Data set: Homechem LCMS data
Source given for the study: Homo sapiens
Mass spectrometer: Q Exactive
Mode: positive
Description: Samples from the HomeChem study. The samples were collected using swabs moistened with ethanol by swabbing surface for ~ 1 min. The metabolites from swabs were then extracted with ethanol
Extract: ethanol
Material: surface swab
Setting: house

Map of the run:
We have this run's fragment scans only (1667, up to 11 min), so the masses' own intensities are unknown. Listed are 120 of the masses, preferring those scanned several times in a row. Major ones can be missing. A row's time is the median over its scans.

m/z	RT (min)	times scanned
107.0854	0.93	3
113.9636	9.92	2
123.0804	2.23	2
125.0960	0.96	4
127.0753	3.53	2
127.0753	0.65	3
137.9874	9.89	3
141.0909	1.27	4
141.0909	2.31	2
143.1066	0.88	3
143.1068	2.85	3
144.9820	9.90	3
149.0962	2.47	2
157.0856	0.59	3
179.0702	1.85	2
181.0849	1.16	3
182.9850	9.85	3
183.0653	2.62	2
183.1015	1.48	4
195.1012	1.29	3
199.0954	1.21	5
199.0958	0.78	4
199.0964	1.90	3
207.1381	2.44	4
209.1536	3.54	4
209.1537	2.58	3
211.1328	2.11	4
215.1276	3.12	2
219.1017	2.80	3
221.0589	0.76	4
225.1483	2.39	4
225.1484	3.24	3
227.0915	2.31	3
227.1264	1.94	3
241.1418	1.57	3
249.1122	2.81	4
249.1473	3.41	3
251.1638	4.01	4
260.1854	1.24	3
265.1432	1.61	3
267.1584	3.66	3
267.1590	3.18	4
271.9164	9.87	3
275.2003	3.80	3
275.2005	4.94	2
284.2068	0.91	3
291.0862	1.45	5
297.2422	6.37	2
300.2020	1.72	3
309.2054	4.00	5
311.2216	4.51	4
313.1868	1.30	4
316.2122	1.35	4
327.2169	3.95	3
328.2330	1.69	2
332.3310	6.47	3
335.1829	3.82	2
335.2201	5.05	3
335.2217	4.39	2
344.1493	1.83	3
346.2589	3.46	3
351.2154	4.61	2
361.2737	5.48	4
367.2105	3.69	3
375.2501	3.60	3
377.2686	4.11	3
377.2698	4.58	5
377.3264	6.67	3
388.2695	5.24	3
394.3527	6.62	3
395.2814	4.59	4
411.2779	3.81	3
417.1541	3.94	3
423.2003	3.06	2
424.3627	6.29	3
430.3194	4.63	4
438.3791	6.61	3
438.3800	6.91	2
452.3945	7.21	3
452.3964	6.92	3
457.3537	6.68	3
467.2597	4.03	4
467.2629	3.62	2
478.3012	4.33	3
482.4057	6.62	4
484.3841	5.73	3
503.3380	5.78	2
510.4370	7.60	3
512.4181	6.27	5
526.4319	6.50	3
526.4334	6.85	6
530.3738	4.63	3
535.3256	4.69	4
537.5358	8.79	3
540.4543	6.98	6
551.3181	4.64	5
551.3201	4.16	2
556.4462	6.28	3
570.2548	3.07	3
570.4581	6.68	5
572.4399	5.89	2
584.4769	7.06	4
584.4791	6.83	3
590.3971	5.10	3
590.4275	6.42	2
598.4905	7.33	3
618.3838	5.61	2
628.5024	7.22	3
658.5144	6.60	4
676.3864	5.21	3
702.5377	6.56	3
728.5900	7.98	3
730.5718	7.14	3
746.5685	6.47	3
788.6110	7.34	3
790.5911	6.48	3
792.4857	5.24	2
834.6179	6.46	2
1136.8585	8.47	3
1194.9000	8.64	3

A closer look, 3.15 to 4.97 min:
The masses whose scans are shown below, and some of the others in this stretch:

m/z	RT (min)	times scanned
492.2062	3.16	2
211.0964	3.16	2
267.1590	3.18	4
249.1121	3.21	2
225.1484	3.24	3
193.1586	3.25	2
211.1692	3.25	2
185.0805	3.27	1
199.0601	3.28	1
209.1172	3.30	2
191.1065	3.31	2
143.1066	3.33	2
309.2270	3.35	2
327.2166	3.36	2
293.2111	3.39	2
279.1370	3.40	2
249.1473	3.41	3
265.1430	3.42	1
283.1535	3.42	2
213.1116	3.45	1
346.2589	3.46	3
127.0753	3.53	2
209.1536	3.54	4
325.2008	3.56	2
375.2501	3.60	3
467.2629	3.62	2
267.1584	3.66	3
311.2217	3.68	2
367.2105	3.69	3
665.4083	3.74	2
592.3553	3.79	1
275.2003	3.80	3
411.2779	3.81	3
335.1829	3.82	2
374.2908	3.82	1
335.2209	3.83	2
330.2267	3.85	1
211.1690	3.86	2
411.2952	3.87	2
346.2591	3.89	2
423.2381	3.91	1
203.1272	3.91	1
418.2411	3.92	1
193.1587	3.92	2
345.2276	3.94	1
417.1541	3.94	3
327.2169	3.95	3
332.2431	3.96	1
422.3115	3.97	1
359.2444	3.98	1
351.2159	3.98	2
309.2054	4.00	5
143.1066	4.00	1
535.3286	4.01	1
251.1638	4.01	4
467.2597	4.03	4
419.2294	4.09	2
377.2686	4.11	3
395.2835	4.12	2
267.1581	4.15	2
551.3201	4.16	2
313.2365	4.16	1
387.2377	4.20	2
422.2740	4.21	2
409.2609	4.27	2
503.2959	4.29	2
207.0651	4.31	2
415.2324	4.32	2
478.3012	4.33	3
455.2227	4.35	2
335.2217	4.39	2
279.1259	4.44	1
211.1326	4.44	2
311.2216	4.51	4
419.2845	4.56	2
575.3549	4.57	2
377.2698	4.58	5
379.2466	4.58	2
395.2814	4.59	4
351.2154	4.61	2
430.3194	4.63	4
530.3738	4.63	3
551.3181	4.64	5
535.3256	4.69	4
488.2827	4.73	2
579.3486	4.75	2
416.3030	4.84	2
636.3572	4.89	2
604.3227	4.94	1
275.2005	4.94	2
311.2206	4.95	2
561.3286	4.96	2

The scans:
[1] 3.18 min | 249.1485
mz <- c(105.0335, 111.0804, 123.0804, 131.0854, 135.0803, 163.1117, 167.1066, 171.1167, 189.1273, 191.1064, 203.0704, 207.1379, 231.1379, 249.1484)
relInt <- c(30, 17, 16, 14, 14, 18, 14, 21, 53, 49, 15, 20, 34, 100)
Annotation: Composition C15H21O3+; not identified further.
Peak assignments: 105.0335 C7H5O+; 111.0804 C7H11O+; 123.0804 C8H11O+; 131.0854 C10H11+; 135.0803 C9H11O+; 163.1117 C11H15O+ (C4H6O2 lost); 167.1066 C10H15O2+ (C5H6O lost); 171.1167 C13H15+ (C2H6O3 lost); 189.1273 C13H17O+ (C2H4O2 lost); 191.1064 C12H15O2+ (C3H6O lost); 207.1379 C13H19O2+ (C2H2O lost); 231.1379 C15H19O2+ (H2O lost); 249.1484 C15H21O3+ (precursor)

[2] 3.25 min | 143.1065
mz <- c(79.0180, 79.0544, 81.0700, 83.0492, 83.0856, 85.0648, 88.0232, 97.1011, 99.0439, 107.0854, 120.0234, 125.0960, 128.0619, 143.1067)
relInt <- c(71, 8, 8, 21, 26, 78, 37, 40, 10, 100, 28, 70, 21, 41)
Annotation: Ion C8H15O2+, likely [M+H]+ of C8H14O2; structure open.
Structure candidates for C8H14O2 [M+H]+, most likely first: octane-2,7-dione, CC(=O)CCCCC(C)=O 0.08; 3-methylheptane-2,6-dione, CC(=O)CCC(C)C(C)=O 0.04; 2-methyl-6-oxoheptanal, CC(=O)CCCC(C)C=O 0.03; other 0.85
Peak assignments: 79.0544 C6H7+; 81.0700 C6H9+ (C2H6O2 lost); 83.0492 C5H7O+ (C3H8O lost); 83.0856 C6H11+ (C2H4O2 lost); 85.0648 C5H9O+ (C3H6O lost); 97.1011 C7H13+ (CH2O2 lost); 99.0439 C5H7O2+ (C3H8 lost); 107.0854 C8H11+ (2 H2O lost); 125.0960 C8H13O+ (H2O lost); 143.1067 C8H15O2+ (precursor)

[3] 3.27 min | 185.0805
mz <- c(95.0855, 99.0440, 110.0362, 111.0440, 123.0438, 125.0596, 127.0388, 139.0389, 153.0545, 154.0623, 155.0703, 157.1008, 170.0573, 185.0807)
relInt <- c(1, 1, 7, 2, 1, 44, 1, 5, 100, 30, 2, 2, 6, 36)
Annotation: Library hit: 3,4,5-Trimethoxyphenol; C9H12O4; [M+H]+; COc1cc(O)cc(OC)c1OC. Compound class: Benzenoids > Phenols.
Peak assignments: 111.0440 C6H7O2+ (C3H6O2 lost); 123.0438 C7H7O2+ (C2H6O2 lost); 125.0596 C7H9O2+ (C2H4O2 lost); 127.0388 C6H7O3+ (C3H6O lost); 139.0389 C7H7O3+ (C2H6O lost); 153.0545 C8H9O3+ (CH4O lost); 154.0623 C8H10O3+•; 155.0703 C8H11O3+ (CH2O lost); 185.0807 C9H13O4+ (precursor)

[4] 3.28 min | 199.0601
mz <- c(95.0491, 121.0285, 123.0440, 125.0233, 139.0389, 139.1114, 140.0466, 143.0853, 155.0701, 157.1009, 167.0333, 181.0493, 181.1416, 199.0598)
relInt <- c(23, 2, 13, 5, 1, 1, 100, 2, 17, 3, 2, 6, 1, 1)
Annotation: Level 2: Syringic acid | C9H10O5 | [M+H]+ | COc1cc(C(=O)O)cc(OC)c1O. (Benzenoids > Benzene and substituted derivatives).
Peak assignments: 95.0491 C6H7O+; 121.0285 C7H5O2+ (C2H6O3 lost); 123.0440 C7H7O2+ (C2H4O3 lost); 125.0233 C6H5O3+ (C3H6O2 lost); 139.0389 C7H7O3+ (C2H4O2 lost); 140.0466 C7H8O3+•; 155.0701 C8H11O3+ (CO2 lost); 167.0333 C8H7O4+ (CH4O lost); 181.0493 C9H9O4+ (H2O lost); 199.0598 C9H11O5+ (precursor)

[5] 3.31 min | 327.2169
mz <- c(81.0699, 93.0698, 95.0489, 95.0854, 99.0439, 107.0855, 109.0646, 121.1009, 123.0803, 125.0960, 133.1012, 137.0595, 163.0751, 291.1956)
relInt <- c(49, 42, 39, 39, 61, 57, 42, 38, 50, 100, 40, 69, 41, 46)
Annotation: Ion C18H31O5+, likely [M+H]+ of C18H30O5; structure open.
Peak assignments: 81.0699 C6H9+; 93.0698 C7H9+; 95.0489 C6H7O+; 95.0854 C7H11+; 99.0439 C5H7O2+; 107.0855 C8H11+; 109.0646 C7H9O+; 121.1009 C9H13+; 123.0803 C8H11O+; 125.0960 C8H13O+; 133.1012 C10H13+; 137.0595 C8H9O2+; 163.0751 C10H11O2+; 291.1956 C18H27O3+ (2 H2O lost)

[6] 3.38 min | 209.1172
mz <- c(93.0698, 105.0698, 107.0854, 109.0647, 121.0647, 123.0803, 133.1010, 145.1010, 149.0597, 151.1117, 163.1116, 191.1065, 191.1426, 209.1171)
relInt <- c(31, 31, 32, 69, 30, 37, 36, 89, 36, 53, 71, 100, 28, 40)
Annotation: Composition C12H17O3+; not identified further.
Peak assignments: 93.0698 C7H9+; 105.0698 C8H9+; 107.0854 C8H11+; 109.0647 C7H9O+; 121.0647 C8H9O+ (C4H8O2 lost); 123.0803 C8H11O+ (C4H6O2 lost); 133.1010 C10H13+ (C2H4O3 lost); 145.1010 C11H13+ (CH2O2 + H2O lost); 149.0597 C9H9O2+ (C3H8O lost); 151.1117 C10H15O+ (C2H2O2 lost); 163.1116 C11H15O+ (CH2O2 lost); 191.1065 C12H15O2+ (H2O lost); 209.1171 C12H17O3+ (precursor)

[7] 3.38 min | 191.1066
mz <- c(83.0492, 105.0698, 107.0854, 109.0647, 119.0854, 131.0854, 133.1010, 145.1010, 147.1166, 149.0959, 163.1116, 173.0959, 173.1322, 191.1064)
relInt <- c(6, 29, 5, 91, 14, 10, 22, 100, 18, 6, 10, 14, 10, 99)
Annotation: Composition C12H15O2+; not identified further.
Peak assignments: 83.0492 C5H7O+; 105.0698 C8H9+ (C4H6O2 lost); 107.0854 C8H11+ (C4H4O2 lost); 109.0647 C7H9O+ (C5H6O lost); 119.0854 C9H11+ (C3H4O2 lost); 131.0854 C10H11+ (C2H4O2 lost); 133.1010 C10H13+ (C2H2O2 lost); 145.1010 C11H13+ (CH2O2 lost); 147.1166 C11H15+ (CO2 lost); 149.0959 C10H13O+ (C2H2O lost); 163.1116 C11H15O+ (CO lost); 173.0959 C12H13O+ (H2O lost); 191.1064 C12H15O2+ (precursor)

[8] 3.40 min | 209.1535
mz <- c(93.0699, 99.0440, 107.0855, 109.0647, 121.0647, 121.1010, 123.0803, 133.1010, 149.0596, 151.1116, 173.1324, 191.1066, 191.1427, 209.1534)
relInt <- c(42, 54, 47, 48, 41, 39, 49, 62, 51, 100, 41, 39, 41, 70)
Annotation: Composition C13H21O2+; not identified further.
Peak assignments: 93.0699 C7H9+; 99.0440 C5H7O2+; 107.0855 C8H11+; 109.0647 C7H9O+; 121.0647 C8H9O+ (C5H12O lost); 121.1010 C9H13+ (C4H8O2 lost); 123.0803 C8H11O+ (C5H10O lost); 133.1010 C10H13+ (C3H8O2 lost); 151.1116 C10H15O+ (C3H6O lost); 173.1324 C13H17+ (2 H2O lost); 191.1427 C13H19O+ (H2O lost); 209.1534 C13H21O2+ (precursor)

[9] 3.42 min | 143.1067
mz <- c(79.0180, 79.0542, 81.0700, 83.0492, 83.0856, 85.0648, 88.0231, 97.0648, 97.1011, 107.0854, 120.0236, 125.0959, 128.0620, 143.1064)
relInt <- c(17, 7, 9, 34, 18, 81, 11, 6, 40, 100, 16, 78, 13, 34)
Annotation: Composition C8H15O2+; not identified further.
Peak assignments: 79.0542 C6H7+; 81.0700 C6H9+ (C2H6O2 lost); 83.0492 C5H7O+ (C3H8O lost); 83.0856 C6H11+ (C2H4O2 lost); 85.0648 C5H9O+ (C3H6O lost); 97.0648 C6H9O+ (C2H6O lost); 97.1011 C7H13+ (CH2O2 lost); 107.0854 C8H11+ (2 H2O lost); 125.0959 C8H13O+ (H2O lost); 143.1064 C8H15O2+ (precursor)

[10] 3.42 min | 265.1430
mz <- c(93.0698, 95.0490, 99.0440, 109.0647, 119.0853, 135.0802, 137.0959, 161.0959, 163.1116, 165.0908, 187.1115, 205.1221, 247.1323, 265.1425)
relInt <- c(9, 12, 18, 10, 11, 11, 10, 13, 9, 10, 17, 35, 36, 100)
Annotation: Composition C15H21O4+; not identified further.
Peak assignments: 93.0698 C7H9+; 95.0490 C6H7O+; 99.0440 C5H7O2+; 109.0647 C7H9O+; 119.0853 C9H11+; 135.0802 C9H11O+; 137.0959 C9H13O+; 161.0959 C11H13O+; 163.1116 C11H15O+; 165.0908 C10H13O2+; 187.1115 C13H15O+ (C2H6O3 lost); 205.1221 C13H17O2+ (C2H4O2 lost); 247.1323 C15H19O3+ (H2O lost); 265.1425 C15H21O4+ (precursor)

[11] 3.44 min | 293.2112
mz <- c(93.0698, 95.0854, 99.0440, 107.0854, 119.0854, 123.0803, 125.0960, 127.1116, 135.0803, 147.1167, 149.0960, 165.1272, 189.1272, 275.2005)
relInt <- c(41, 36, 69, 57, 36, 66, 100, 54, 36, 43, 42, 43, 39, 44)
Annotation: Composition C18H29O3+; not identified further. Likely class: Fatty Acyls.
Peak assignments: 93.0698 C7H9+; 95.0854 C7H11+; 99.0440 C5H7O2+; 107.0854 C8H11+; 119.0854 C9H11+; 123.0803 C8H11O+; 125.0960 C8H13O+; 127.1116 C8H15O+; 135.0803 C9H11O+; 147.1167 C11H15+; 149.0960 C10H13O+; 165.1272 C11H17O+; 189.1272 C13H17O+; 275.2005 C18H27O2+ (H2O lost)

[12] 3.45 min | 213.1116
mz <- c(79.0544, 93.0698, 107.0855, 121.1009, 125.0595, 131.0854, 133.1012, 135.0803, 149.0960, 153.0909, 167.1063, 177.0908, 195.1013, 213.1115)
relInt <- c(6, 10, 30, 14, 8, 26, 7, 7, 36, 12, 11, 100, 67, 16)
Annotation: Ion C11H17O4+, likely [M+H]+ of C11H16O4; structure open.
Peak assignments: 79.0544 C6H7+; 93.0698 C7H9+; 107.0855 C8H11+; 121.1009 C9H13+ (C2H4O4 lost); 125.0595 C7H9O2+ (C4H8O2 lost); 131.0854 C10H11+; 133.1012 C10H13+ (CH4O4 lost); 135.0803 C9H11O+ (C2H6O3 lost); 149.0960 C10H13O+ (CH2O2 + H2O lost); 153.0909 C9H13O2+ (C2H4O2 lost); 167.1063 C10H15O2+ (CH2O2 lost); 177.0908 C11H13O2+ (2 H2O lost); 195.1013 C11H15O3+ (H2O lost); 213.1115 C11H17O4+ (precursor)

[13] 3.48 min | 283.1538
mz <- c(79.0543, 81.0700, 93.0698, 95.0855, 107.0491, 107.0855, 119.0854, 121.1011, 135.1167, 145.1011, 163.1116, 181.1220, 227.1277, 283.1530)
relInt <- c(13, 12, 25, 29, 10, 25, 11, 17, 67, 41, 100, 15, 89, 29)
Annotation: Composition C15H23O5+; not identified further.
Peak assignments: 79.0543 C6H7+; 81.0700 C6H9+; 93.0698 C7H9+; 95.0855 C7H11+; 107.0491 C7H7O+; 107.0855 C8H11+; 119.0854 C9H11+; 121.1011 C9H13+; 135.1167 C10H15+; 145.1011 C11H13+; 163.1116 C11H15O+; 181.1220 C11H17O2+; 227.1277 C12H19O4+ (C3H4O lost); 283.1530 C15H23O5+ (precursor)

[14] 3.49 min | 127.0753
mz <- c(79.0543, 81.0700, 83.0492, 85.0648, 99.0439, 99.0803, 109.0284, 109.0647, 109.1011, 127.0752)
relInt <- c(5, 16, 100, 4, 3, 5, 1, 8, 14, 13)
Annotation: Composition C7H11O2+; not identified further.
Peak assignments: 79.0543 C6H7+ (CH4O2 lost); 81.0700 C6H9+ (CH2O2 lost); 83.0492 C5H7O+ (C2H4O lost); 99.0803 C6H11O+ (CO lost); 109.0647 C7H9O+ (H2O lost); 127.0752 C7H11O2+ (precursor)

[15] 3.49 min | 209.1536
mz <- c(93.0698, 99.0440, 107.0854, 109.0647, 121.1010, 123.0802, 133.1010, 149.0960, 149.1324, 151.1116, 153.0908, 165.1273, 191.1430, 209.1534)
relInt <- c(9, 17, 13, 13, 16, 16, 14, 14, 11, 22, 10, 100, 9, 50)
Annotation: Composition C13H21O2+; not identified further.
Peak assignments: 93.0698 C7H9+; 99.0440 C5H7O2+; 107.0854 C8H11+; 109.0647 C7H9O+; 121.1010 C9H13+ (C4H8O2 lost); 123.0802 C8H11O+ (C5H10O lost); 133.1010 C10H13+ (C3H8O2 lost); 149.0960 C10H13O+ (C3H8O lost); 149.1324 C11H17+ (C2H4O2 lost); 151.1116 C10H15O+ (C3H6O lost); 153.0908 C9H13O2+ (C4H8 lost); 165.1273 C11H17O+ (C2H4O lost); 191.1430 C13H19O+ (H2O lost); 209.1534 C13H21O2+ (precursor)

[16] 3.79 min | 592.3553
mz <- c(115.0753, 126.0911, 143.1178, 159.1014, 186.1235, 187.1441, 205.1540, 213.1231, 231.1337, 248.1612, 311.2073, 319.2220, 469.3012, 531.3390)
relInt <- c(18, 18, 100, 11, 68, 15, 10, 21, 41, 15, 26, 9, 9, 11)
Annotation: Ion formula probably C26H50N5O10+.
Peak assignments: 115.0753 C6H11O2+; 126.0911 C7H12NO+; 143.1178 C7H15N2O+; 159.1014 C8H15O3+; 186.1235 C8H16N3O2+; 187.1441 C9H19N2O2+; 205.1540 C9H21N2O3+; 213.1231 C10H17N2O3+; 231.1337 C10H19N2O4+; 248.1612 C10H22N3O4+; 319.2220 C15H31N2O5+; 531.3390 C25H47N4O8+ (CH3NO2 lost)

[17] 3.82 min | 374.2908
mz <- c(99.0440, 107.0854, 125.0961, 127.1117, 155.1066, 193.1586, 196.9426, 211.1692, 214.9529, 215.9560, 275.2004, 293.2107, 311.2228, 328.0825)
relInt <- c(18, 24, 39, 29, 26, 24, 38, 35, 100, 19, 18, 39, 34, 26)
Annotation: Ion formula probably C20H40NO5+. This spectrum alone may not be enough to confirm it.
Peak assignments: 99.0440 C5H7O2+; 107.0854 C8H11+; 125.0961 C8H13O+; 127.1117 C8H15O+; 155.1066 C9H15O2+; 193.1586 C13H21O+; 211.1692 C13H23O2+; 275.2004 C18H27O2+; 293.2107 C18H29O3+; 311.2228 C18H31O4+

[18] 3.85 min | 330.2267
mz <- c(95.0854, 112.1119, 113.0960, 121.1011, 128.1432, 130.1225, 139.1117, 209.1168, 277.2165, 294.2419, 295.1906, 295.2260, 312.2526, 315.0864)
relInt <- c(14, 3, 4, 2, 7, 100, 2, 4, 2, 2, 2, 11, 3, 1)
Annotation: Ion formula probably C17H32NO5+. This ion alone may not settle the call.
Peak assignments: 95.0854 C7H11+; 113.0960 C7H13O+

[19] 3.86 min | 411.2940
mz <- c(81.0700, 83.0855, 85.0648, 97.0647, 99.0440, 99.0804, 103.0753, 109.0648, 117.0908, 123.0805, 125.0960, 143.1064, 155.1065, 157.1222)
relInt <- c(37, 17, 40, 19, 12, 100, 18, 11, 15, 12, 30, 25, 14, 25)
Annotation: Ion formula probably C20H43O8+. This scan alone may not settle the call.
Peak assignments: 81.0700 C6H9+; 83.0855 C6H11+; 85.0648 C5H9O+; 97.0647 C6H9O+; 99.0440 C5H7O2+; 99.0804 C6H11O+; 103.0753 C5H11O2+; 109.0648 C7H9O+; 117.0908 C6H13O2+; 123.0805 C8H11O+; 125.0960 C8H13O+; 143.1064 C8H15O2+; 155.1065 C9H15O2+; 157.1222 C9H17O2+

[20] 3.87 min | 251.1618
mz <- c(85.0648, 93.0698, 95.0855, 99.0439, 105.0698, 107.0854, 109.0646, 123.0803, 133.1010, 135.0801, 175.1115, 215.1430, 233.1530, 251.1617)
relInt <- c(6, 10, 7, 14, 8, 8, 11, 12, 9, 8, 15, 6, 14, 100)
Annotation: Fragments with one fitting formula: 95.0855 C7H11+, 85.0648 C5H9O+. Formula: undetermined. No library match.

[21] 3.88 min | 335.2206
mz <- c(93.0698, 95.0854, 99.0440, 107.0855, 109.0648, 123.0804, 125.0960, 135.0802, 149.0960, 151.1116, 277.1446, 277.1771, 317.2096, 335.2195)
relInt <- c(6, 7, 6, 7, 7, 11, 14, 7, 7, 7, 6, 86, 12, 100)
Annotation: Composition C20H31O4+; not identified further. This scan alone may not settle the call.

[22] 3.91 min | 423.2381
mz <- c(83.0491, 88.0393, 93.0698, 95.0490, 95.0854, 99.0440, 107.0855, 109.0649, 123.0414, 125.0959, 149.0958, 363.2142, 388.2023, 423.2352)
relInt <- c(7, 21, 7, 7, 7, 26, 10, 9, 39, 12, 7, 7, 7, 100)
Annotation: Precursor loses H2O + NH3 to 388.2023. Fragments with one fitting formula: 109.0649 C7H9O+, 107.0855 C8H11+, 99.0440 C5H7O2+, 95.0854 C7H11+, 93.0698 C7H9+, 88.0393 C3H6NO2+, 83.0491 C5H7O+. Formula: undetermined. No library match.

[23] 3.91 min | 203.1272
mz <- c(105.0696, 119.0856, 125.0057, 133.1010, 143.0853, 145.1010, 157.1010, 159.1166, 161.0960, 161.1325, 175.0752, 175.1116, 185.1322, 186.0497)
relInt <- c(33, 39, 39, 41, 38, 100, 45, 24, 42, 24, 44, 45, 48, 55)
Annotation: Ion formula probably C10H19O4+. This scan alone may not settle the call.

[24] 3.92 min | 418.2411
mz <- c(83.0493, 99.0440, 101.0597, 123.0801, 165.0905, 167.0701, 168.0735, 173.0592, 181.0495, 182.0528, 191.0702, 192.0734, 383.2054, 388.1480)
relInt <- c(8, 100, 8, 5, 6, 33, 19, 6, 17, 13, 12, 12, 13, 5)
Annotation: Precursor loses H2O + NH3 to 383.2054. Fragments with one fitting formula: 101.0597 C5H9O2+, 99.0440 C5H7O2+, 83.0493 C5H7O+. Formula: undetermined. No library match.

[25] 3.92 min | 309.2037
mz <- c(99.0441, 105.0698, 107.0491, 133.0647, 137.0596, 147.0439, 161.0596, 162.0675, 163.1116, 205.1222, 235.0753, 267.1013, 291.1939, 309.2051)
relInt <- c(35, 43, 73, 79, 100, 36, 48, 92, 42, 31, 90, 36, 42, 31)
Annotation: Ion formula probably C18H29O4+.
Peak assignments: 99.0441 C5H7O2+; 105.0698 C8H9+; 107.0491 C7H7O+; 133.0647 C9H9O+; 137.0596 C8H9O2+; 147.0439 C9H7O2+; 161.0596 C10H9O2+; 162.0675 C10H10O2+•; 163.1116 C11H15O+; 205.1222 C13H17O2+; 291.1939 C18H27O3+ (H2O lost); 309.2051 C18H29O4+ (precursor)

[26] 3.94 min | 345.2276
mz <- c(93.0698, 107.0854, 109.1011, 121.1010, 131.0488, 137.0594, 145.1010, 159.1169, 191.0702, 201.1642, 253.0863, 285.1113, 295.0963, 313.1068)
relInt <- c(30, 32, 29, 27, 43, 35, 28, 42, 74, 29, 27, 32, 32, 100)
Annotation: Ion formula probably C18H33O6+. This scan alone may not settle the call.
Peak assignments: 93.0698 C7H9+; 107.0854 C8H11+; 109.1011 C8H13+; 121.1010 C9H13+; 131.0488 C9H7O+; 137.0594 C8H9O2+; 145.1010 C11H13+; 159.1169 C12H15+; 201.1642 C15H21+

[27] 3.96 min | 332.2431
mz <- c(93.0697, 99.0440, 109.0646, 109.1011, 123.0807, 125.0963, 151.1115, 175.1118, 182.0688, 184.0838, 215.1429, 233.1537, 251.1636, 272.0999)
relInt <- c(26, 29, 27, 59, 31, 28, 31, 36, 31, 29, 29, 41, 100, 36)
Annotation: Ion C17H34NO5+, likely [M+NH4]+ of C17H30O5; structure open.
Peak assignments: 93.0697 C7H9+; 99.0440 C5H7O2+; 109.0646 C7H9O+; 109.1011 C8H13+; 123.0807 C8H11O+; 125.0963 C8H13O+; 151.1115 C10H15O+; 175.1118 C12H15O+; 215.1429 C15H19O+; 233.1537 C15H21O2+; 251.1636 C15H23O3+

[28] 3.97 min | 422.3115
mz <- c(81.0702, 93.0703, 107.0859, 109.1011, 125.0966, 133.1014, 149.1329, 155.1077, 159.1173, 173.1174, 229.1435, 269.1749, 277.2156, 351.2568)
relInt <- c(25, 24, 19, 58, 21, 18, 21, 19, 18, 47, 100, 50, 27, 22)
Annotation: Probably MG 18:1;O3, C21H40O7, as [M+NH4]+.
Peak assignments: 81.0702 C6H9+; 93.0703 C7H9+; 107.0859 C8H11+; 109.1011 C8H13+; 125.0966 C8H13O+; 133.1014 C10H13+; 149.1329 C11H17+; 159.1173 C12H15+; 173.1174 C9H17O3+; 229.1435 C12H21O4+; 277.2156 C18H29O2+

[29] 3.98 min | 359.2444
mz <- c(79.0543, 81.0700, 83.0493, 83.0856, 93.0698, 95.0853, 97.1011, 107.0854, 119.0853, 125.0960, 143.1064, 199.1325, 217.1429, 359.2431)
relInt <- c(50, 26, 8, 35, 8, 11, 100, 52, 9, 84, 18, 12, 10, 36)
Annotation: Fragments with one fitting formula: 119.0853 C9H11+, 107.0854 C8H11+, 97.1011 C7H13+, 95.0853 C7H11+, 93.0698 C7H9+, 83.0856 C6H11+, 83.0493 C5H7O+, 81.0700 C6H9+, 79.0543 C6H7+. Tentative formulas, best first: C19H35O6+, score 0.37. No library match.

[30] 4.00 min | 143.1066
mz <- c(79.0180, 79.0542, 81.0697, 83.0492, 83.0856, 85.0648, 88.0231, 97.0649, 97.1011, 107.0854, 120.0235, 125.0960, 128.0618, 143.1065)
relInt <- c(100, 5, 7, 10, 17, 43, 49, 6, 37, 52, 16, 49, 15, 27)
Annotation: Ion C8H15O2+, likely [M+H]+ of C8H14O2; structure open.
Structure candidates for C8H14O2 [M+H]+, most likely first: octane-2,7-dione, CC(=O)CCCCC(C)=O 0.08; 3-methylheptane-2,6-dione, CC(=O)CCC(C)C(C)=O 0.04; 2-methyl-6-oxoheptanal, CC(=O)CCCC(C)C=O 0.03; other 0.85
Peak assignments: 79.0542 C6H7+; 81.0697 C6H9+ (C2H6O2 lost); 83.0492 C5H7O+ (C3H8O lost); 83.0856 C6H11+ (C2H4O2 lost); 85.0648 C5H9O+ (C3H6O lost); 97.0649 C6H9O+ (C2H6O lost); 97.1011 C7H13+ (CH2O2 lost); 107.0854 C8H11+ (2 H2O lost); 125.0960 C8H13O+ (H2O lost); 143.1065 C8H15O2+ (precursor)

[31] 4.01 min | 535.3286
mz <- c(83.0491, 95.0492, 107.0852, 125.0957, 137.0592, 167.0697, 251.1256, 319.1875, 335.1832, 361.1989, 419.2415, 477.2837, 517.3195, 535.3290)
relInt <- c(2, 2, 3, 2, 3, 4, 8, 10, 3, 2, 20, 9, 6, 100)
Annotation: Precursor loses H2O to 517.3195. Fragments with one fitting formula: 107.0852 C8H11+, 95.0492 C6H7O+. Tentative formulas, best first: C31H43N4O4+, score 0.18. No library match.

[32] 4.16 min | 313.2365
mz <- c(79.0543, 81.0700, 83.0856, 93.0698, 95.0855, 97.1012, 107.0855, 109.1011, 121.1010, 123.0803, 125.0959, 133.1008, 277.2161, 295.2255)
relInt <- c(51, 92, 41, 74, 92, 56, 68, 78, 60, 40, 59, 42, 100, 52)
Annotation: Ion C18H33O4+, likely [M+H]+ of C18H32O4; structure open.
Peak assignments: 79.0543 C6H7+; 81.0700 C6H9+; 83.0856 C6H11+; 93.0698 C7H9+; 95.0855 C7H11+; 97.1012 C7H13+; 107.0855 C8H11+; 109.1011 C8H13+; 121.1010 C9H13+; 123.0803 C8H11O+; 125.0959 C8H13O+; 133.1008 C10H13+; 277.2161 C18H29O2+ (2 H2O lost); 295.2255 C18H31O3+ (H2O lost)

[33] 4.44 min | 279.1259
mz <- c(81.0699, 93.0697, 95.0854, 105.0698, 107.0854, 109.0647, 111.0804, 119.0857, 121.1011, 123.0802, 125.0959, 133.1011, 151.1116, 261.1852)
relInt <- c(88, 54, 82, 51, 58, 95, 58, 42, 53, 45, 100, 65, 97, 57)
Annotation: Fragments with one fitting formula: 151.1116 C10H15O+, 133.1011 C10H13+, 121.1011 C9H13+, 119.0857 C9H11+, 111.0804 C7H11O+, 109.0647 C7H9O+, 107.0854 C8H11+, 105.0698 C8H9+, 95.0854 C7H11+, 93.0697 C7H9+, 81.0699 C6H9+. Tentative formulas, best first: C15H20ClN2O+, score 0.33; C12H23O5S+, score 0.14. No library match. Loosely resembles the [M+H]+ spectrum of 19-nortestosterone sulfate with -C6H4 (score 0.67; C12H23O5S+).

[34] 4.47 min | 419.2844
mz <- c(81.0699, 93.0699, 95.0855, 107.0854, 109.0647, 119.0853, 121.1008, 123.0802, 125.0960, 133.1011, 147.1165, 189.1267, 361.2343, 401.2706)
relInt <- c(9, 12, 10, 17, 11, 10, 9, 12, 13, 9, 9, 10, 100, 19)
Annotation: Fragments with one fitting formula: 147.1165 C11H15+, 133.1011 C10H13+, 121.1008 C9H13+, 119.0853 C9H11+, 107.0854 C8H11+, 95.0855 C7H11+, 93.0699 C7H9+, 81.0699 C6H9+. Tentative formulas, best first: C19H39N4O6+, score 0.14. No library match.

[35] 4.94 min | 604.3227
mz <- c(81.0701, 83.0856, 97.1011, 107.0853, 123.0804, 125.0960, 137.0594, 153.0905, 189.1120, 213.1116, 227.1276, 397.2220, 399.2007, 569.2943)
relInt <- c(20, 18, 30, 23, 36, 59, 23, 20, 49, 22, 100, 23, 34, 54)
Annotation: Fragments with one fitting formula: 125.0960 C8H13O+, 123.0804 C8H11O+, 107.0853 C8H11+, 97.1011 C7H13+, 83.0856 C6H11+, 81.0701 C6H9+. Formula: undetermined. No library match.

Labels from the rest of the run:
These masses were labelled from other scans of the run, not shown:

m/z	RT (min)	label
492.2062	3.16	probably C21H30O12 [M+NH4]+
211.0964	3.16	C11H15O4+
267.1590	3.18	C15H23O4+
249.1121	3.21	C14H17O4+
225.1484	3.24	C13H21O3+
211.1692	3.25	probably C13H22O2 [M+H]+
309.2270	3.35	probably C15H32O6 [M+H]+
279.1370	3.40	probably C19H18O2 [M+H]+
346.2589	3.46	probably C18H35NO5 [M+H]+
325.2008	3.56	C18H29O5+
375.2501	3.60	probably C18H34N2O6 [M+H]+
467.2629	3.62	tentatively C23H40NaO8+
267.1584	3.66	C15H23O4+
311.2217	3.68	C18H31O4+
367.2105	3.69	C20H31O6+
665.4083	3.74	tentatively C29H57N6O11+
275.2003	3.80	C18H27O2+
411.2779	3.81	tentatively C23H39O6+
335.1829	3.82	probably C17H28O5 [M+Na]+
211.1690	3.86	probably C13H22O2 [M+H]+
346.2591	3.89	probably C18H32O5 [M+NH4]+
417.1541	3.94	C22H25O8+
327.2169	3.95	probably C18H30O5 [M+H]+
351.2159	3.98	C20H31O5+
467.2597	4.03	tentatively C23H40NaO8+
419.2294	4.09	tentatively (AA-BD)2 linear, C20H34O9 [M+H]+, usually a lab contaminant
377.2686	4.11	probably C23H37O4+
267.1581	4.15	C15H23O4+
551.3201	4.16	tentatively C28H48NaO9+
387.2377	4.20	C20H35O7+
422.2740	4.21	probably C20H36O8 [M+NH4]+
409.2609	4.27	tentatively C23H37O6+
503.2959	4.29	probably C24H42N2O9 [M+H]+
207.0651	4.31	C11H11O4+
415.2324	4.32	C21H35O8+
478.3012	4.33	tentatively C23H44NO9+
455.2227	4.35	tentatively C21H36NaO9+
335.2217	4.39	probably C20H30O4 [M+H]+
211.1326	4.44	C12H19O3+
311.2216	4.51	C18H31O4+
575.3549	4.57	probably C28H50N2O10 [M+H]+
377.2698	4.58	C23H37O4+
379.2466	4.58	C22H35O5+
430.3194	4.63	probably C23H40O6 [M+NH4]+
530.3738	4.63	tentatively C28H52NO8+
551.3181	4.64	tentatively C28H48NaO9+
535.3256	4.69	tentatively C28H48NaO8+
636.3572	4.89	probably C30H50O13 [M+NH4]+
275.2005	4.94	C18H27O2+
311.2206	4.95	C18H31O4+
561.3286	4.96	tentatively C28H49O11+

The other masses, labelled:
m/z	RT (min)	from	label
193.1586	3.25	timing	probably [M+H-H2O]+ of the molecule that gives 211.1692 (C13H22O2)
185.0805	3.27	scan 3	putatively 3,4,5-Trimethoxyphenol, C9H12O4 [M+H]+
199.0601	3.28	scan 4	putatively Syringic acid, C9H10O5 [M+H]+
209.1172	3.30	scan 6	C12H17O3+
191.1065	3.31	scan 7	C12H15O2+
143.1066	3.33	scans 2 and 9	probably C8H14O2 [M+H]+
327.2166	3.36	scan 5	probably C18H30O5 [M+H]+
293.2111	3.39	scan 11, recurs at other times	C18H29O3+ (perhaps background, or a peak's tail)
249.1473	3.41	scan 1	C15H21O3+
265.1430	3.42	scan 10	C15H21O4+
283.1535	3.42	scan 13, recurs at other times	C15H23O5+ (perhaps background, or a peak's tail)
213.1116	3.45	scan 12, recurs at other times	probably C11H16O4 [M+H]+ (perhaps background, or a peak's tail)
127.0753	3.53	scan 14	C7H11O2+
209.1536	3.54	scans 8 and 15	C13H21O2+
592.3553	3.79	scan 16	tentatively C26H50N5O10+
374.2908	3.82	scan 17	tentatively C20H40NO5+
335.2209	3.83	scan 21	probably C20H31O4+
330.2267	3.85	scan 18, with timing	probably [M+NH4]+ of the molecule that gives 335.1829 (C17H28O5)
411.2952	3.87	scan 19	tentatively C20H43O8+
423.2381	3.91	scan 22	unassigned
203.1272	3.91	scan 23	tentatively C10H19O4+
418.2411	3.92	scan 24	unassigned
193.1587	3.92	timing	probably [M+H-H2O]+ of the molecule that gives 211.1690 (C13H22O2)
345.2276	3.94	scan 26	tentatively C18H33O6+
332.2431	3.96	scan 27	probably C17H30O5 [M+NH4]+
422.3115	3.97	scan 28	likely MG 18:1;O3, C21H40O7 [M+NH4]+
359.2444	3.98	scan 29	unassigned
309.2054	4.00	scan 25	tentatively C18H29O4+
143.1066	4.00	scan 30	probably C8H14O2 [M+H]+
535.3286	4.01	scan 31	unassigned
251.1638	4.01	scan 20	unassigned
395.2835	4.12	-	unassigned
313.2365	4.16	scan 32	probably C18H32O4 [M+H]+
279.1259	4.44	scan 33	unassigned
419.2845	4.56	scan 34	unassigned
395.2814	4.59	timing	probably [M+H-H2O]+ of the molecule that gives 430.3194 (C23H40O6)
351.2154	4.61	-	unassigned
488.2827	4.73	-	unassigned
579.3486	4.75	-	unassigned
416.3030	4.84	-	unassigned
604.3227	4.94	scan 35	unassigned

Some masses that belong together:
- At 3.25 min, 2 masses probably come from one molecule, C13H22O2: 211.1692 [M+H]+ and 193.1586 [M+H-H2O]+.
- At 3.82 min, 2 masses probably come from one molecule, C17H28O5: 335.1829 [M+Na]+ and 330.2267 [M+NH4]+.
- At 3.86 min, 2 masses probably come from one molecule, C13H22O2: 211.1690 [M+H]+ and 193.1587 [M+H-H2O]+.
- At 4.63 min, 2 masses probably come from one molecule, C23H40O6: 430.3194 [M+NH4]+ and 395.2814 [M+H-H2O]+.